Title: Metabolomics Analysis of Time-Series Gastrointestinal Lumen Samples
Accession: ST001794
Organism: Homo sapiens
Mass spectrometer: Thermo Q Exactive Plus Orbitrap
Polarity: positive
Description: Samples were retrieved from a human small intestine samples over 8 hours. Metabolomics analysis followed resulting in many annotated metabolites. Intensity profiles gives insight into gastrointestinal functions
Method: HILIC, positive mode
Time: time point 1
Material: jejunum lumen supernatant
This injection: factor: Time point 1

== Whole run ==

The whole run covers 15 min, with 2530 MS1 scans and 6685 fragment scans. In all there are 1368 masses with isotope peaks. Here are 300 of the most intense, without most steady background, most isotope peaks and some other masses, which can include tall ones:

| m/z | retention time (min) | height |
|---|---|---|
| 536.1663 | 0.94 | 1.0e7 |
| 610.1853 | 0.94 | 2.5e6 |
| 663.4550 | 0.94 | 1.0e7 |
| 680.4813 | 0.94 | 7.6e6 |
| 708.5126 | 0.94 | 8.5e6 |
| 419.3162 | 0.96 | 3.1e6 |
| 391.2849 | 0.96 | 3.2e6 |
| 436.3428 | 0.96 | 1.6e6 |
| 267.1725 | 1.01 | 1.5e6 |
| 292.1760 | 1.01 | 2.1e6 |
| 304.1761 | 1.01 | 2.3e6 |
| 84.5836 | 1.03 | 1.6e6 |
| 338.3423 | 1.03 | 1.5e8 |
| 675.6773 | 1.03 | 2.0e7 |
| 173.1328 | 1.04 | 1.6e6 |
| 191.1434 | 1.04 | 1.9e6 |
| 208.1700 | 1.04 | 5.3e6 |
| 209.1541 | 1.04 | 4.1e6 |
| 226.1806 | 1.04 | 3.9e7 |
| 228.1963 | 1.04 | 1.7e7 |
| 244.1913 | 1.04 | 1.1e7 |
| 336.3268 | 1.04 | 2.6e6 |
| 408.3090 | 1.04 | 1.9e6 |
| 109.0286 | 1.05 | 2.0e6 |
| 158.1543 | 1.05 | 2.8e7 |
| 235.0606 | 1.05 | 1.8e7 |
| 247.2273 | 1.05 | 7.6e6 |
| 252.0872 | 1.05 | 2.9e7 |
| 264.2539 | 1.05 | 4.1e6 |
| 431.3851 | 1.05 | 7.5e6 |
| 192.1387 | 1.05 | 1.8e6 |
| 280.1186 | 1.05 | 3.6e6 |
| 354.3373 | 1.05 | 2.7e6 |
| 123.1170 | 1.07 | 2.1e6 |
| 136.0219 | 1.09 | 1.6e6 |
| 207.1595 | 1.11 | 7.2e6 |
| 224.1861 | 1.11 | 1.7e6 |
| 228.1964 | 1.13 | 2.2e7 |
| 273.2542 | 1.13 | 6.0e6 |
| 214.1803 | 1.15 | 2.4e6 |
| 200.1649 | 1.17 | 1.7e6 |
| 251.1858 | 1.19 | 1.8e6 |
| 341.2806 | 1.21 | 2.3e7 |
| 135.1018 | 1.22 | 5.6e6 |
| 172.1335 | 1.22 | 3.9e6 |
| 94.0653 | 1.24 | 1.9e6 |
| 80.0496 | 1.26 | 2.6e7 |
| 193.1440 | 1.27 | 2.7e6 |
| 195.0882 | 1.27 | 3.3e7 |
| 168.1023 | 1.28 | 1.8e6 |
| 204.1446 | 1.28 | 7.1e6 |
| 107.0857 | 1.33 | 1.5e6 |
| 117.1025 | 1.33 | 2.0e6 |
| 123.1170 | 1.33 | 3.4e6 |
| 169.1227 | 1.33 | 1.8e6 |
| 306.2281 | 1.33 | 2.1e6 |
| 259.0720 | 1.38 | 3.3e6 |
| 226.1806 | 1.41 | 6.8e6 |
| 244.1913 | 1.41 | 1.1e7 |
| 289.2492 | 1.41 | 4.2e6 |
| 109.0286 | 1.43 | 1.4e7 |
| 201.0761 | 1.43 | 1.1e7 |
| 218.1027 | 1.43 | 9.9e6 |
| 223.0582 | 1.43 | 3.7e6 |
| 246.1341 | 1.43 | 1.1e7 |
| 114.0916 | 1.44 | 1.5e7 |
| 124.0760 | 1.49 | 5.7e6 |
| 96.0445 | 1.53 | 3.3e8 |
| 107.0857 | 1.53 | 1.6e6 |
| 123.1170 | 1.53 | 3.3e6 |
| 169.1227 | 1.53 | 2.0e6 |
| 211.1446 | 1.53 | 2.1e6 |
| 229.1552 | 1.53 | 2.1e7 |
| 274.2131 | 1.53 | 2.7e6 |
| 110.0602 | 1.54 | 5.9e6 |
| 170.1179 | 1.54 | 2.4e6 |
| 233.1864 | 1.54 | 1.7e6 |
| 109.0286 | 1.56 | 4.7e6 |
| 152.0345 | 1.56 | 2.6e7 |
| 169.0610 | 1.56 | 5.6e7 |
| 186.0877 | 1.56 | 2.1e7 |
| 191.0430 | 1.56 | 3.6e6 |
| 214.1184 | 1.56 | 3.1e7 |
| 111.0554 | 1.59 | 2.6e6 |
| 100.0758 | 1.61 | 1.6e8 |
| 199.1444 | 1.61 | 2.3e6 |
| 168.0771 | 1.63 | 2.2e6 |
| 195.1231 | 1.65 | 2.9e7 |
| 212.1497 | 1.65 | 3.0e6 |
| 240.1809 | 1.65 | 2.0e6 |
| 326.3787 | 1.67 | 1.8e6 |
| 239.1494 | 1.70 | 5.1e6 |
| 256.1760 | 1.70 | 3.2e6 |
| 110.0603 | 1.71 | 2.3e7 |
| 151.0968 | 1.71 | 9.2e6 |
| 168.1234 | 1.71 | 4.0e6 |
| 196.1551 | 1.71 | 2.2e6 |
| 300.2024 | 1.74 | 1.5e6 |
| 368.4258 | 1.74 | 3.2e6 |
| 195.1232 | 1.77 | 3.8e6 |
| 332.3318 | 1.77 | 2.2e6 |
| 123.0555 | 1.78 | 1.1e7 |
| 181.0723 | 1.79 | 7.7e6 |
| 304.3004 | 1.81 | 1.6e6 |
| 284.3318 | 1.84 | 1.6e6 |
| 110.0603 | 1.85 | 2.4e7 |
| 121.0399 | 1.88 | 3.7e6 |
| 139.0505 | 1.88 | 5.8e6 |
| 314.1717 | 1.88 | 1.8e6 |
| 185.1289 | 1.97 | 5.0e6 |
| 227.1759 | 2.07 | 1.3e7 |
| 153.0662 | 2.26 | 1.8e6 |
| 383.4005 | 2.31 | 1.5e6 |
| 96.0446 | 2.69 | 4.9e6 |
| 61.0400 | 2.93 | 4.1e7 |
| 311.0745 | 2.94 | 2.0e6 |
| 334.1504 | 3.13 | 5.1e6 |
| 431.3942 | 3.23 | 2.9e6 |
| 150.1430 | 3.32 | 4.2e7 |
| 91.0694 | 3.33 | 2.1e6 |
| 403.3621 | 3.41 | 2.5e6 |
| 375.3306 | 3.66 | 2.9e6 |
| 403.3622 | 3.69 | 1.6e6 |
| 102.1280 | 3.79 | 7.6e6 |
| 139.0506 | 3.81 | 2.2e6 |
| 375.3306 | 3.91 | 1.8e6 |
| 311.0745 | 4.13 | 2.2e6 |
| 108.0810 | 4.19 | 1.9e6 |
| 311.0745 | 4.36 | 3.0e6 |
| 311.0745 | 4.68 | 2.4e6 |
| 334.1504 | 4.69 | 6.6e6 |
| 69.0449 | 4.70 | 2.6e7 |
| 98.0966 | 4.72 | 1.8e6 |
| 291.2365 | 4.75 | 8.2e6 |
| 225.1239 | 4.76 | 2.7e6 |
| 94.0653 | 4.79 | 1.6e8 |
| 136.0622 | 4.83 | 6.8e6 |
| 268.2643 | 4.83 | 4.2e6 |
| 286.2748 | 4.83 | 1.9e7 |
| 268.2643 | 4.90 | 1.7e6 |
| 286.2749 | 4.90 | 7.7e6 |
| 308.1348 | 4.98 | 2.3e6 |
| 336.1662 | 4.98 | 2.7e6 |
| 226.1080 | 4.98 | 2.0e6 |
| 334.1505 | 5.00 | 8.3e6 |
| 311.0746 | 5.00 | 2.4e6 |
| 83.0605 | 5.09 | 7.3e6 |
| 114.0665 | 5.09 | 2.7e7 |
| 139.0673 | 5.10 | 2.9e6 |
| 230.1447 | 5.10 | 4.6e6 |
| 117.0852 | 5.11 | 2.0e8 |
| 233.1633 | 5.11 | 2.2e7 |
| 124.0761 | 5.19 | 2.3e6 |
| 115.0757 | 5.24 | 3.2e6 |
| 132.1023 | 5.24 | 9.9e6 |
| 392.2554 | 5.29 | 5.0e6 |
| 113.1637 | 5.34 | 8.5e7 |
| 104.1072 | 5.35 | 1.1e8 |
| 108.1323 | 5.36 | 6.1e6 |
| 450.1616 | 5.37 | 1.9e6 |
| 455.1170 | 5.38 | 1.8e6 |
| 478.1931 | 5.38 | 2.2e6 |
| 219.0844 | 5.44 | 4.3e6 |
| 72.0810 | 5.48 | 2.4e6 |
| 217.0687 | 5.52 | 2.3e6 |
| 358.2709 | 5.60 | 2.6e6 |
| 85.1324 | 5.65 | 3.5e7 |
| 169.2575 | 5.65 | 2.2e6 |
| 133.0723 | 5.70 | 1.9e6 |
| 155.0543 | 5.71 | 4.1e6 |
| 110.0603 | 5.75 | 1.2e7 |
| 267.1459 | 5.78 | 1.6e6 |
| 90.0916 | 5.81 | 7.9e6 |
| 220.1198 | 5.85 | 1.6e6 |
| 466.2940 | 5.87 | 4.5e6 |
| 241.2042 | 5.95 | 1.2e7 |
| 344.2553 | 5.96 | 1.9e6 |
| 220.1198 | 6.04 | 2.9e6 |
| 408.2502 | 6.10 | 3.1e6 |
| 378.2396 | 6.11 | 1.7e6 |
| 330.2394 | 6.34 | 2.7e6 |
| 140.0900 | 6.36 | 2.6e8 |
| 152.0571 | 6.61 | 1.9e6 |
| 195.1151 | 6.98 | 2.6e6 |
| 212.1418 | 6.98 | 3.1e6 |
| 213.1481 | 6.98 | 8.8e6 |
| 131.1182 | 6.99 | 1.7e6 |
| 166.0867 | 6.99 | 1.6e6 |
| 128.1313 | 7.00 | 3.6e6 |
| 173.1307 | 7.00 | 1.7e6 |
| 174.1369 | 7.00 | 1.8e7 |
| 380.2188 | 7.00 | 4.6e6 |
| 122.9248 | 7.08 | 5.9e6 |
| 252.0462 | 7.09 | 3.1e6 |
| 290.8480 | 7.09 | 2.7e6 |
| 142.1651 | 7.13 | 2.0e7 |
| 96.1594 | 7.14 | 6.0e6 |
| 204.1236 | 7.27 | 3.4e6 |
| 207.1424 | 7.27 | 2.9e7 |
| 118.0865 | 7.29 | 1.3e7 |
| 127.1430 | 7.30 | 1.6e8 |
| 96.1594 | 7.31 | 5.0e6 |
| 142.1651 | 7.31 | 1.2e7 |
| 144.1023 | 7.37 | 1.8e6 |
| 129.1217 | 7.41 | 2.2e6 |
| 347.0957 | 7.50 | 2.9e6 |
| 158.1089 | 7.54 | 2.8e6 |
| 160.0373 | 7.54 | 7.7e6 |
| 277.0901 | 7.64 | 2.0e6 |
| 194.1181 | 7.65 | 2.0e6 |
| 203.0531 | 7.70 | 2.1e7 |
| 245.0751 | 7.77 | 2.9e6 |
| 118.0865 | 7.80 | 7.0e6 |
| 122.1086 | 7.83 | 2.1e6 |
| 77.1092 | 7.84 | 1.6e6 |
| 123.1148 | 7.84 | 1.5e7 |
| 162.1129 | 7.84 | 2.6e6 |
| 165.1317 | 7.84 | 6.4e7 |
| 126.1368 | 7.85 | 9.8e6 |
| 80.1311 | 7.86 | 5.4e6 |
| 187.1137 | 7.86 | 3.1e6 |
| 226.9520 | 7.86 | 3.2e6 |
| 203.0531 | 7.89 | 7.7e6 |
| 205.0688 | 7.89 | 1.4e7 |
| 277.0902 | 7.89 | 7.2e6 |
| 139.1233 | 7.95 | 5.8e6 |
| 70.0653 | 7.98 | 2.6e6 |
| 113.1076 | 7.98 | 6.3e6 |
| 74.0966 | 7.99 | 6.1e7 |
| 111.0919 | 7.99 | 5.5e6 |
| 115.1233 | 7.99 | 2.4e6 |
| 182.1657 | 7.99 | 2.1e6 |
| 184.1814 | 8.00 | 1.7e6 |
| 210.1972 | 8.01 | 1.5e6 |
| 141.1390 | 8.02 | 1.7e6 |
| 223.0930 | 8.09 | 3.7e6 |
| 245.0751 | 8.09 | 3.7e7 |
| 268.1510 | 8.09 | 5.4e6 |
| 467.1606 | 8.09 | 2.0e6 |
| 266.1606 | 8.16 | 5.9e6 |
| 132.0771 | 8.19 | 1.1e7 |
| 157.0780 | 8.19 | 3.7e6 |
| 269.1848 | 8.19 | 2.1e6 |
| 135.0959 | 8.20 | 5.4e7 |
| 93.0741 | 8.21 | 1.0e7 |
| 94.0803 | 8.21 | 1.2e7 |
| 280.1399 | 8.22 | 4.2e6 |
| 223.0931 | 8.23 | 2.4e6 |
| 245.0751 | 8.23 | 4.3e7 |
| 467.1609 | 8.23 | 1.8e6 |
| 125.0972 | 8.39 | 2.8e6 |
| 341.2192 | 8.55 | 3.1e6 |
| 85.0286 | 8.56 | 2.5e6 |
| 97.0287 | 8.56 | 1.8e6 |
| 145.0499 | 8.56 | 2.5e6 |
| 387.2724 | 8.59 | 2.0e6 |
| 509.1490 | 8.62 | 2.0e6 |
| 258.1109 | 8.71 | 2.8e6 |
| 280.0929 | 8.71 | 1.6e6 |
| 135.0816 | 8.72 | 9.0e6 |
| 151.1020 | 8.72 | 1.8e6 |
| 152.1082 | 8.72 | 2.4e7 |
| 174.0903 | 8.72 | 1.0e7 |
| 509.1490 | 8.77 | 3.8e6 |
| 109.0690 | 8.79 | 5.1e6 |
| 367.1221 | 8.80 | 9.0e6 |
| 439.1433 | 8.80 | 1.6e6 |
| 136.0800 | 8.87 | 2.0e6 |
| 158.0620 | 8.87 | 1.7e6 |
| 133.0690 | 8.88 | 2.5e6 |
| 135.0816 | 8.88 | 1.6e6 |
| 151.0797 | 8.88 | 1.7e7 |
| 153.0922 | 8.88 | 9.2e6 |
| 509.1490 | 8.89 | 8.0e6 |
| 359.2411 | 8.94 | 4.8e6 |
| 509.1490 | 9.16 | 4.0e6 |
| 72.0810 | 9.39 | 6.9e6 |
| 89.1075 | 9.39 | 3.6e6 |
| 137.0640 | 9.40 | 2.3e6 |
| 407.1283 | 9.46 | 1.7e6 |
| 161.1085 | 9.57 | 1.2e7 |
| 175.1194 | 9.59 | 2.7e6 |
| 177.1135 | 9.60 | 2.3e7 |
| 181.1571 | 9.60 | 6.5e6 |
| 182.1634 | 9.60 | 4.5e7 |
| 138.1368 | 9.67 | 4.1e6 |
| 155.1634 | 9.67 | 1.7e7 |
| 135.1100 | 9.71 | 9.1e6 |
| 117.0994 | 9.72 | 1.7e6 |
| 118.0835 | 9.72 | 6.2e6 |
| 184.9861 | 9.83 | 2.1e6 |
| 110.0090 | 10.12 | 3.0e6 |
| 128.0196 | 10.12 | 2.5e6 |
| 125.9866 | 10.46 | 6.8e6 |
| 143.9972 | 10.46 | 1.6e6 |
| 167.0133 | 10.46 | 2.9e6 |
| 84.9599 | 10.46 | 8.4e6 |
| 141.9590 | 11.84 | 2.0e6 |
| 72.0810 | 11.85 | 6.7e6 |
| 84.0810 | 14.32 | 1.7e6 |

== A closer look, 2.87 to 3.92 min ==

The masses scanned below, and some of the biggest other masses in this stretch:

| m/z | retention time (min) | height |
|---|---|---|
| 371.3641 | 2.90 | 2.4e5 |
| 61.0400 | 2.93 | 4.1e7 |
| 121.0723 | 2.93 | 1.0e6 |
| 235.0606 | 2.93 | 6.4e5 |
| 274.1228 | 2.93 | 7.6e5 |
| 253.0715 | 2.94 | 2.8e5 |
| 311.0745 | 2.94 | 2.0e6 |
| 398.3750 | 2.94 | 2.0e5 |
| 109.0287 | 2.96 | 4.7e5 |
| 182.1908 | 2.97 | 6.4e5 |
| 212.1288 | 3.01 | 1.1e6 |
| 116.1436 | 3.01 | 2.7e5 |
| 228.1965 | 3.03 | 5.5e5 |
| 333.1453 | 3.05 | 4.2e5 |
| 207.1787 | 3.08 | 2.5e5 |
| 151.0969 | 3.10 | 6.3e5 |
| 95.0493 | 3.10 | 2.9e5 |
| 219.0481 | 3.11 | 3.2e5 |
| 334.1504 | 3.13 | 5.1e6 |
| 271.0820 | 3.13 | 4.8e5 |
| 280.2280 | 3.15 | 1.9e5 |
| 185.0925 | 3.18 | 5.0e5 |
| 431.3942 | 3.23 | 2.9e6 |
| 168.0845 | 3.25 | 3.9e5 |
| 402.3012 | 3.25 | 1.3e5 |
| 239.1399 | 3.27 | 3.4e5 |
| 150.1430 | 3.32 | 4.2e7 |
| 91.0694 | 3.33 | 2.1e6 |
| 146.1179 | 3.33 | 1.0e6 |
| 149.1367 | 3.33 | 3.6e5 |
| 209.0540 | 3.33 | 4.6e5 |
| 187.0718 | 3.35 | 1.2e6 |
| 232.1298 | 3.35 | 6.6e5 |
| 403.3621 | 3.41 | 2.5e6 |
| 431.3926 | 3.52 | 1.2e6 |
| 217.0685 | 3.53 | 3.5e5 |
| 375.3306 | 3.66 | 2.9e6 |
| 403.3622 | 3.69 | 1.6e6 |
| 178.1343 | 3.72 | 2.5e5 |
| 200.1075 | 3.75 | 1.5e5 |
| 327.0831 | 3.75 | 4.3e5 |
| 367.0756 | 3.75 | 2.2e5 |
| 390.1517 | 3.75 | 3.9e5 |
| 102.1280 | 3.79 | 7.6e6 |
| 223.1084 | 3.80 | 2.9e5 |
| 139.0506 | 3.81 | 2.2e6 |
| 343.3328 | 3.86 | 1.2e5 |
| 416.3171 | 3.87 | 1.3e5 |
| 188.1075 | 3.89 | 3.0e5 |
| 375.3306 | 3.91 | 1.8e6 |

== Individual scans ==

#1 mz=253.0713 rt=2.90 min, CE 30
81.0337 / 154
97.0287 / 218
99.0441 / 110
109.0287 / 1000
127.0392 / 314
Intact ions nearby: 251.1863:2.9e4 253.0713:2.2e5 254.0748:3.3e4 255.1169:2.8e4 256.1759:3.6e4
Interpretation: The ion is C12H13O6+. (p = 0.94).
Peak assignments: 127.0392 C6H7O3+ (C6H6O3 lost); 109.0287 C6H5O2+ (C6H8O4 lost); 99.0441 C5H7O2+ (C7H6O4 lost); 97.0287 C5H5O2+ (C7H8O4 lost); 81.0337 C5H5O+ (C7H8O5 lost)

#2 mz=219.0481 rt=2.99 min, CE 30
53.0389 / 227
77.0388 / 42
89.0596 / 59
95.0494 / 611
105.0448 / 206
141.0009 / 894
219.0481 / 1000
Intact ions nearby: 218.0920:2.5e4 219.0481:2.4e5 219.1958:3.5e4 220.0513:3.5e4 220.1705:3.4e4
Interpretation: The ion is C12H11O2S+. (p = 1.00). Class: Benzene and substituted derivatives.
Peak assignments: 219.0481 C12H11O2S+ (precursor); 141.0009 C6H5O2S+ (C6H6 lost); 95.0494 C6H7O+ (C6H4OS lost); 77.0388 C6H5+ (C6H6O2S lost); 53.0389 C4H5+ (C8H6O2S lost)

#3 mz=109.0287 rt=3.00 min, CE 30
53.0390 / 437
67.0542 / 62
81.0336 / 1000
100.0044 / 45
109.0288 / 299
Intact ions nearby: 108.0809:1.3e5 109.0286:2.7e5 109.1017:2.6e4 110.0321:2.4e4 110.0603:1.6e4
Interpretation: The ion is C6H5O2+. Possibly formed in the source. (p = 1.00).
Peak assignments: 109.0288 C6H5O2+ (precursor); 81.0336 C5H5O+ (CO lost); 53.0390 C4H5+ (C2O2 lost)

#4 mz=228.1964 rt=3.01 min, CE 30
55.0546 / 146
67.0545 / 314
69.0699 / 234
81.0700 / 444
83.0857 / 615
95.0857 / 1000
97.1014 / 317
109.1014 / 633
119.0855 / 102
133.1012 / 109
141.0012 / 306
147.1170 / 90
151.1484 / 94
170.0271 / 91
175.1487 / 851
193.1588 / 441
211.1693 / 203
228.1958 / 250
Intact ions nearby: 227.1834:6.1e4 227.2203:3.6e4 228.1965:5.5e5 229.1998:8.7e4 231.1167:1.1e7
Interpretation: The ion is C13H26NO2+. (p = 1.00). Class: Fatty Acyls.
Peak assignments: 228.1958 C13H26NO2+ (precursor); 211.1693 C13H23O2+ (NH3 lost); 193.1588 C13H21O+ (H2O + NH3 lost); 175.1487 C13H19+ (2 H2O + NH3 lost); 151.1484 C11H19+ (C2H7NO2 lost); 147.1170 C11H15+; 133.1012 C10H13+; 119.0855 C9H11+; 109.1014 C8H13+ (C5H13NO2 lost); 97.1014 C7H13+ (C6H13NO2 lost); 95.0857 C7H11+ (C6H15NO2 lost); 83.0857 C6H11+ (C7H15NO2 lost); 81.0700 C6H9+ (C7H17NO2 lost); 69.0699 C5H9+ (C8H17NO2 lost); 67.0545 C5H7+ (C8H19NO2 lost); 55.0546 C4H7+ (C9H19NO2 lost)

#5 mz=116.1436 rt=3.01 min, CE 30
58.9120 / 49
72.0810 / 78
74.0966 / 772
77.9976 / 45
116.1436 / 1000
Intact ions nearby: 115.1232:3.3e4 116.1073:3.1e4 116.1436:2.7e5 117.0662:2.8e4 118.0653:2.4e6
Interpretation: Ion C7H18N+, likely [M+H]+ of C7H17N; structure open. (p = 0.90). Class: Organonitrogen compounds.
Peak assignments: 116.1436 C7H18N+ (precursor); 74.0966 C4H12N+ (C3H6 lost); 72.0810 C4H10N+ (C3H8 lost)
Possible structures for C7H17N [M+H]+ (probability): CCCN(CC)CC: 0.37; N-methyl-N-propylpropan-1-amine, CCCN(C)CCC: 0.17; [CH2-][NH+](C)CC(C)(C)C: 0.11; none of these: 0.35

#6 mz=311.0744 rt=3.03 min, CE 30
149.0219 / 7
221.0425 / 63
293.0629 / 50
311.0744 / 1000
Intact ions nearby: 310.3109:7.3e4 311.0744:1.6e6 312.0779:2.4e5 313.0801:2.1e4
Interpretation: Ion C12H16NaO8+, likely [M+Na]+ of C12H16O8; structure open. (p = 0.99).
Peak assignments: 311.0744 C12H16NaO8+ (precursor); 293.0629 C12H14NaO7+ (H2O lost); 221.0425 C9H10NaO5+ (C3H6O3 lost); 149.0219 C6H6NaO3+ (C6H10O5 lost)

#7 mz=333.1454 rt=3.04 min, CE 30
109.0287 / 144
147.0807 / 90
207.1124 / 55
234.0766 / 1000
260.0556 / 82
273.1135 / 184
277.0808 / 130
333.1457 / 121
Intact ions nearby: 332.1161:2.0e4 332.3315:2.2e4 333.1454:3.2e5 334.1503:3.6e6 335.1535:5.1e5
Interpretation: Low-mass fragments fit 109.0287 C6H5O2+.

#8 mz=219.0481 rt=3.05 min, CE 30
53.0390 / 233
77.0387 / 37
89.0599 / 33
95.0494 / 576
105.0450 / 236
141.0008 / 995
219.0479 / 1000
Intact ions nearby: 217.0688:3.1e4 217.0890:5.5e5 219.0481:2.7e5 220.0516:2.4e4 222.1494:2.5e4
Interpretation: The ion is C12H11O2S+. (p = 1.00). Class: Benzene and substituted derivatives.
Peak assignments: 219.0479 C12H11O2S+ (precursor); 141.0008 C6H5O2S+ (C6H6 lost); 95.0494 C6H7O+ (C6H4OS lost); 53.0390 C4H5+ (C8H6O2S lost)

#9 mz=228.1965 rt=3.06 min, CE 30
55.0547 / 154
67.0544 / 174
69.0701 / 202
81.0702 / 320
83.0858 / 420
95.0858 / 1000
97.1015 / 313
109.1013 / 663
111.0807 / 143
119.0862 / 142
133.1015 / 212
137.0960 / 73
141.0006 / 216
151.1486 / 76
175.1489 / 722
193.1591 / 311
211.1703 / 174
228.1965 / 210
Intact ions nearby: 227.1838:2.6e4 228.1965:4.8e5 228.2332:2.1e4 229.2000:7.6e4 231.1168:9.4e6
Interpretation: The ion is C13H26NO2+. (p = 1.00). Class: Fatty Acyls.
Peak assignments: 228.1965 C13H26NO2+ (precursor); 211.1703 C13H23O2+ (NH3 lost); 193.1591 C13H21O+ (H2O + NH3 lost); 175.1489 C13H19+ (2 H2O + NH3 lost); 151.1486 C11H19+ (C2H7NO2 lost); 133.1015 C10H13+; 119.0862 C9H11+; 111.0807 C7H11O+ (C6H15NO lost); 109.1013 C8H13+ (C5H13NO2 lost); 97.1015 C7H13+ (C6H13NO2 lost); 95.0858 C7H11+ (C6H15NO2 lost); 83.0858 C6H11+ (C7H15NO2 lost); 81.0702 C6H9+ (C7H17NO2 lost); 69.0701 C5H9+ (C8H17NO2 lost); 67.0544 C5H7+ (C8H19NO2 lost); 55.0547 C4H7+ (C9H19NO2 lost)

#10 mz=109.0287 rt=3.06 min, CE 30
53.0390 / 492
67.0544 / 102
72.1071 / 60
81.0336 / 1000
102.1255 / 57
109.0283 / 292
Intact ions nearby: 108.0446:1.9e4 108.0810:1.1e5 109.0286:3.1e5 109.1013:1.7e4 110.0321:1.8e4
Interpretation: The ion is C6H5O2+. Possibly formed in the source. (p = 1.00).
Peak assignments: 109.0283 C6H5O2+ (precursor); 81.0336 C5H5O+ (CO lost); 53.0390 C4H5+ (C2O2 lost)

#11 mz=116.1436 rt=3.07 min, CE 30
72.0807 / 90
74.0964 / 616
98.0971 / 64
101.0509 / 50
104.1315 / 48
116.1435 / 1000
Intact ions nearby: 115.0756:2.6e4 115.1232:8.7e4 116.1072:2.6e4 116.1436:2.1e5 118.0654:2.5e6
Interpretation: Ion C7H18N+, likely [M+H]+ of C7H17N; structure open. (p = 0.93). Class: Organonitrogen compounds.
Peak assignments: 116.1435 C7H18N+ (precursor); 74.0964 C4H12N+ (C3H6 lost); 72.0807 C4H10N+ (C3H8 lost)
Possible structures for C7H17N [M+H]+ (probability): N-methyl-N-propylpropan-1-amine, CCCN(C)CCC: 0.07; CCCN(CC)CC: 0.04; none of these: 0.89

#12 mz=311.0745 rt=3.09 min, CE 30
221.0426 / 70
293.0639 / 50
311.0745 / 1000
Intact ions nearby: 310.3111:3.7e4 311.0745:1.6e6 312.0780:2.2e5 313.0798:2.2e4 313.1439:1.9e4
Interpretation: Ion C12H16NaO8+, likely [M+Na]+ of C12H16O8; structure open. (p = 0.99).
Peak assignments: 311.0745 C12H16NaO8+ (precursor); 293.0639 C12H14NaO7+ (H2O lost); 221.0426 C9H10NaO5+ (C3H6O3 lost)

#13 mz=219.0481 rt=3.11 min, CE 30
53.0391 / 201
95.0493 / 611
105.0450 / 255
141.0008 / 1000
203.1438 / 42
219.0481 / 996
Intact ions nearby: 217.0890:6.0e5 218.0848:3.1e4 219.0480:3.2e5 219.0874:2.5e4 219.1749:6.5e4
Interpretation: The ion is C12H11O2S+. (p = 1.00). Class: Benzene and substituted derivatives.
Peak assignments: 219.0481 C12H11O2S+ (precursor); 141.0008 C6H5O2S+ (C6H6 lost); 95.0493 C6H7O+ (C6H4OS lost); 53.0391 C4H5+ (C8H6O2S lost)

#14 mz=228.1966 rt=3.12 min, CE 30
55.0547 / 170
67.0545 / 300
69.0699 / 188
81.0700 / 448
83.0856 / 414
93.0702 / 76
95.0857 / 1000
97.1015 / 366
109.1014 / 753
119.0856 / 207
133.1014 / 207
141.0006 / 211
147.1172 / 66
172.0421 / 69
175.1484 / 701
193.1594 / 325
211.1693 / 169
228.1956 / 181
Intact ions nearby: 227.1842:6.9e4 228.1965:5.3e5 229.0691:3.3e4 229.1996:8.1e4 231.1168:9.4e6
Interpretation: The ion is C13H26NO2+. (p = 1.00). Class: Fatty Acyls.
Peak assignments: 228.1956 C13H26NO2+ (precursor); 211.1693 C13H23O2+ (NH3 lost); 193.1594 C13H21O+ (H2O + NH3 lost); 175.1484 C13H19+ (2 H2O + NH3 lost); 147.1172 C11H15+; 133.1014 C10H13+; 119.0856 C9H11+; 109.1014 C8H13+ (C5H13NO2 lost); 97.1015 C7H13+ (C6H13NO2 lost); 95.0857 C7H11+ (C6H15NO2 lost); 93.0702 C7H9+; 83.0856 C6H11+ (C7H15NO2 lost); 81.0700 C6H9+ (C7H17NO2 lost); 69.0699 C5H9+ (C8H17NO2 lost); 67.0545 C5H7+ (C8H19NO2 lost); 55.0547 C4H7+ (C9H19NO2 lost)

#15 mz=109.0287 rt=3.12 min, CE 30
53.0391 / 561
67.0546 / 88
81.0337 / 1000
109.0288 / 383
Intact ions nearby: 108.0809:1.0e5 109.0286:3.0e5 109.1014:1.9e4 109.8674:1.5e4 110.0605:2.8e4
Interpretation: The ion is C6H5O2+. Possibly formed in the source. (p = 1.00).
Peak assignments: 109.0288 C6H5O2+ (precursor); 81.0337 C5H5O+ (CO lost); 53.0391 C4H5+ (C2O2 lost)

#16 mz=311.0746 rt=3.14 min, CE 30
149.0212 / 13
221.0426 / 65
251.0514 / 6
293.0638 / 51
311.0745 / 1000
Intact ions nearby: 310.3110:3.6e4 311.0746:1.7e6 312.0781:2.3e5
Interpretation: Ion C12H16NaO8+, likely [M+Na]+ of C12H16O8; structure open. (p = 0.99).
Peak assignments: 311.0745 C12H16NaO8+ (precursor); 293.0638 C12H14NaO7+ (H2O lost); 221.0426 C9H10NaO5+ (C3H6O3 lost); 149.0212 C6H6NaO3+ (C6H10O5 lost)

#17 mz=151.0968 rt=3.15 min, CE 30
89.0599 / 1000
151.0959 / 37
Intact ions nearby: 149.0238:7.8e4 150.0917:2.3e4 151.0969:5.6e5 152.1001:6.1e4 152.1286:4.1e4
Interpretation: [M+H]+ of C6H14O4, probably Triethylene glycol, OCCOCCOCCO. (p = 0.77). Class: Organooxygen compounds. A better scan would help confirm this.
Peak assignments: 151.0959 C6H15O4+ (precursor); 89.0599 C4H9O2+ (*CCOCCO)
Possible structures for C6H14O4 [M+H]+ (probability): Triethylene glycol, OCCOCCOCCO: 0.77; none of these: 0.23

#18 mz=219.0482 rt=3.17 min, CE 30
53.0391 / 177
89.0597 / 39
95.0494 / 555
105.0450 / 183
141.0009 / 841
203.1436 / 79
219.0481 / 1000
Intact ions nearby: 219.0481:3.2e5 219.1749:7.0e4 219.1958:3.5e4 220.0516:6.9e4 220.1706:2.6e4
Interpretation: Ion C12H11O2S+, likely [M+H]+ of C12H10O2S; structure open. (p = 1.00). Class: Benzene and substituted derivatives.
Peak assignments: 219.0481 C12H11O2S+ (precursor); 141.0009 C6H5O2S+ (C6H6 lost); 95.0494 C6H7O+ (C6H4OS lost); 53.0391 C4H5+ (C8H6O2S lost)
Possible structures for C12H10O2S [M+H]+ (probability): Diphenylsulfone, O=S(=O)(c1ccccc1)c1ccccc1: 0.45; none of these: 0.55

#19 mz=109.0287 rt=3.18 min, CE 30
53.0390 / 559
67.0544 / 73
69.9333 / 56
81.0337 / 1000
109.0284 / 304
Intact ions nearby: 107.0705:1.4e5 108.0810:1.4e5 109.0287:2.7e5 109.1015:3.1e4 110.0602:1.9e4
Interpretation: The ion is C6H5O2+. Possibly formed in the source. (p = 1.00).
Peak assignments: 109.0284 C6H5O2+ (precursor); 81.0337 C5H5O+ (CO lost); 53.0390 C4H5+ (C2O2 lost)

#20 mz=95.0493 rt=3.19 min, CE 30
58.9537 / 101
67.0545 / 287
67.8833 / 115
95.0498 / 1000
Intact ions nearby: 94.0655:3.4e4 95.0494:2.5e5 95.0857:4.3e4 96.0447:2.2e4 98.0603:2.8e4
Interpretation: The ion is C6H7O+. (p = 0.95).
Peak assignments: 95.0498 C6H7O+ (precursor); 67.0545 C5H7+ (CO lost)

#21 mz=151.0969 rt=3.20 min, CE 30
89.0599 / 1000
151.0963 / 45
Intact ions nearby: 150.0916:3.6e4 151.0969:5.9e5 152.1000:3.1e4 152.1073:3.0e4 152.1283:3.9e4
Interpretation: Ion C6H15O4+, likely [M+H]+ of C6H14O4; structure open. (p = 0.78).
Peak assignments: 151.0963 C6H15O4+ (precursor); 89.0599 C4H9O2+ (C2H6O2 lost)
Possible structures for C6H14O4 [M+H]+ (probability): Triethylene glycol, OCCOCCOCCO: 0.41; none of these: 0.59

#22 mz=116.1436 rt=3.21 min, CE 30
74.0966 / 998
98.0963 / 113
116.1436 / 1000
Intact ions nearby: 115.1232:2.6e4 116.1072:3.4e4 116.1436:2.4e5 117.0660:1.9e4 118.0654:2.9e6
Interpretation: Ion C7H18N+, likely [M+H]+ of C7H17N; structure open. (p = 0.87). Class: Organonitrogen compounds. A better scan would help confirm this.
Peak assignments: 116.1436 C7H18N+ (precursor); 74.0966 C4H12N+ (C3H6 lost)

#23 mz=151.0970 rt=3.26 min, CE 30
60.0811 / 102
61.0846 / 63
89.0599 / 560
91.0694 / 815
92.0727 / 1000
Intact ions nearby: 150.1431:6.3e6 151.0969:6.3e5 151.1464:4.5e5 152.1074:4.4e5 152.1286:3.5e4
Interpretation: The ion is C6H15O4+. Some main peaks are unassigned, so the spectrum may be mixed.

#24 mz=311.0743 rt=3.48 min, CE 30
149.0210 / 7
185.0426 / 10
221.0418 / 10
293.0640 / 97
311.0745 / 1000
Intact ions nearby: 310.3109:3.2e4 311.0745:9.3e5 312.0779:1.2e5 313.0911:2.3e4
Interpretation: Ion C12H16NaO8+, likely [M+Na]+ of C12H16O8; structure open. (p = 0.99).
Peak assignments: 311.0745 C12H16NaO8+ (precursor); 293.0640 C12H14NaO7+ (H2O lost); 221.0418 C9H10NaO5+ (C3H6O3 lost); 185.0426 C6H10NaO5+ (C6H6O3 lost); 149.0210 C6H6NaO3+ (C6H10O5 lost)

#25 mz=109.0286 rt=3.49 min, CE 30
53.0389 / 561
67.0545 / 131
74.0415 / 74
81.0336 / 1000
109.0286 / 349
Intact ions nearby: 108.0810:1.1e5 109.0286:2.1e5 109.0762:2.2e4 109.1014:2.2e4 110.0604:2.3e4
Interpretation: The ion is C6H5O2+. Possibly formed in the source. (p = 1.00).
Peak assignments: 109.0286 C6H5O2+ (precursor); 81.0336 C5H5O+ (CO lost); 53.0389 C4H5+ (C2O2 lost)

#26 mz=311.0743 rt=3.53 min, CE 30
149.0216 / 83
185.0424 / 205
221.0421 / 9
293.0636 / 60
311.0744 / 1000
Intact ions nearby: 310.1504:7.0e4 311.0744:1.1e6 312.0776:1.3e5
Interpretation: Ion C12H16NaO8+, likely [M+Na]+ of C12H16O8; structure open. (p = 1.00).
Peak assignments: 311.0744 C12H16NaO8+ (precursor); 293.0636 C12H14NaO7+ (H2O lost); 221.0421 C9H10NaO5+ (C3H6O3 lost); 185.0424 C6H10NaO5+ (C6H6O3 lost); 149.0216 C6H6NaO3+ (C6H10O5 lost)
Possible structures for C12H16O8 [M+Na]+ (probability): Glucosylisomaltol, CC(=O)c1occc1OC1OC(CO)C(O)C(O)C1O: 0.12; 2-(2,3-dihydroxyphenoxy)-6-(hydroxymethyl)oxane-3,4,5-triol, OCC1OC(Oc2cccc(O)c2O)C(O)C(O)C1O: 0.08; Cc1occc(=O)c1OC1OC(CO)C(O)C(O)C1O: 0.06; 2-(2,4-dihydroxyphenoxy)-6-(hydroxymethyl)oxane-3,4,5-triol, OCC1OC(Oc2ccc(O)cc2O)C(O)C(O)C1O: 0.03; none of these: 0.71

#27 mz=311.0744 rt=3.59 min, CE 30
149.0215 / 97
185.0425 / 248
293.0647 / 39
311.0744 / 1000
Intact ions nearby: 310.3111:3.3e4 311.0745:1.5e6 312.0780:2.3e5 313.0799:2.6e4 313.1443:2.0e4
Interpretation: Ion C12H16NaO8+, likely [M+Na]+ of C12H16O8; structure open. (p = 1.00).
Peak assignments: 311.0744 C12H16NaO8+ (precursor); 293.0647 C12H14NaO7+ (H2O lost); 185.0425 C6H10NaO5+ (C6H6O3 lost); 149.0215 C6H6NaO3+ (C6H10O5 lost)
Possible structures for C12H16O8 [M+Na]+ (probability): Glucosylisomaltol, CC(=O)c1occc1OC1OC(CO)C(O)C(O)C1O: 0.12; 2-(2,3-dihydroxyphenoxy)-6-(hydroxymethyl)oxane-3,4,5-triol, OCC1OC(Oc2cccc(O)c2O)C(O)C(O)C1O: 0.08; Cc1occc(=O)c1OC1OC(CO)C(O)C(O)C1O: 0.06; 2-(2,4-dihydroxyphenoxy)-6-(hydroxymethyl)oxane-3,4,5-triol, OCC1OC(Oc2ccc(O)cc2O)C(O)C(O)C1O: 0.03; none of these: 0.71

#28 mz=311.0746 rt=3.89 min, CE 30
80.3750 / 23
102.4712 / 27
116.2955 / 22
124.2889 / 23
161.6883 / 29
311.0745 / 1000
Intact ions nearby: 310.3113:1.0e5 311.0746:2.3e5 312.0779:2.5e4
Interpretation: Tentative composition C12H16NaO8+. A better scan would help confirm this.

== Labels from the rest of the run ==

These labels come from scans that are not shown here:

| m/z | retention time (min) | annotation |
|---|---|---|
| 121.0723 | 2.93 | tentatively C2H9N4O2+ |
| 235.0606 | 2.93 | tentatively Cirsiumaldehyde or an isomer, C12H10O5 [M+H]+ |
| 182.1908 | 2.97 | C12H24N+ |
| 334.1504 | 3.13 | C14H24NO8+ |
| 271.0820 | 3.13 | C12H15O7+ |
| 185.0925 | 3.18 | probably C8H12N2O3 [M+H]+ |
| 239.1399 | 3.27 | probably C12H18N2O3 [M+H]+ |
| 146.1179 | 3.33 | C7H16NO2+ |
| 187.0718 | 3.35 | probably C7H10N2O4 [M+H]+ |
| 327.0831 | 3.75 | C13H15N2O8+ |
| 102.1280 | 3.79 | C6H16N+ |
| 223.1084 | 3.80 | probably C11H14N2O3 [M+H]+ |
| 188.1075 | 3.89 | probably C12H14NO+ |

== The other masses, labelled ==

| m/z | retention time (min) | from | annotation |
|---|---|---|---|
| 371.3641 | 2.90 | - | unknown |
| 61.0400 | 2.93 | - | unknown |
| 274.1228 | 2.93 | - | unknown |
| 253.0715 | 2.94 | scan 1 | C12H13O6+ |
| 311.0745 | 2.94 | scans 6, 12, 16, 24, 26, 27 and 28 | probably C12H16O8 [M+Na]+ |
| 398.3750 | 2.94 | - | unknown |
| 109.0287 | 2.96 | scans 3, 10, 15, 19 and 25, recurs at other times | C6H5O2+ (perhaps background, or a peak's tail) |
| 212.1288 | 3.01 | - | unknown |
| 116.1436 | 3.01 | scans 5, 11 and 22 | probably C7H17N [M+H]+ |
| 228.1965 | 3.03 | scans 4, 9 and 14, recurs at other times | C13H26NO2+ (perhaps background, or a peak's tail) |
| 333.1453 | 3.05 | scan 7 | unknown |
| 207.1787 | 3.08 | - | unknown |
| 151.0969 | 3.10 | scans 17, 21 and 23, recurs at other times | likely Triethylene glycol, C6H14O4 [M+H]+, usually a lab contaminant (perhaps background, or a peak's tail) |
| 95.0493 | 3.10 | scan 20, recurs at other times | C6H7O+ (perhaps background, or a peak's tail) |
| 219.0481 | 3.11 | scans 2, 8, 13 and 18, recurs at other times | probably C12H10O2S [M+H]+ (perhaps background, or a peak's tail) |
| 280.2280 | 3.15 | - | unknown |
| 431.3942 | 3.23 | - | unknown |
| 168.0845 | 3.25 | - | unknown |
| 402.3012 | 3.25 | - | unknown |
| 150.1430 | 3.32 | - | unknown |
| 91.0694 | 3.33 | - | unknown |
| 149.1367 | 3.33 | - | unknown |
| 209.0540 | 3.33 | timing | probably [M+Na]+ of the molecule that gives 187.0718 (C7H10N2O4) |
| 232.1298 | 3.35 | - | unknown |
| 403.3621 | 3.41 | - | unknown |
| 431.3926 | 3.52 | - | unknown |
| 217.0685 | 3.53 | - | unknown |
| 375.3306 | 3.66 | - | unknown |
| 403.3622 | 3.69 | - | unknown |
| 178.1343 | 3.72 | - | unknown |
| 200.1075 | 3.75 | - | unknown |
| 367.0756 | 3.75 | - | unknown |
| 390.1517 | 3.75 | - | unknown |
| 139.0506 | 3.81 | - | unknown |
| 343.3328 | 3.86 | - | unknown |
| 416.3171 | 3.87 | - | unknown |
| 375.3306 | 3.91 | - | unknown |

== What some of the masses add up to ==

- At 3.35 min, 2 masses probably come from one molecule, C7H10N2O4: 187.0718 [M+H]+ and 209.0540 [M+Na]+.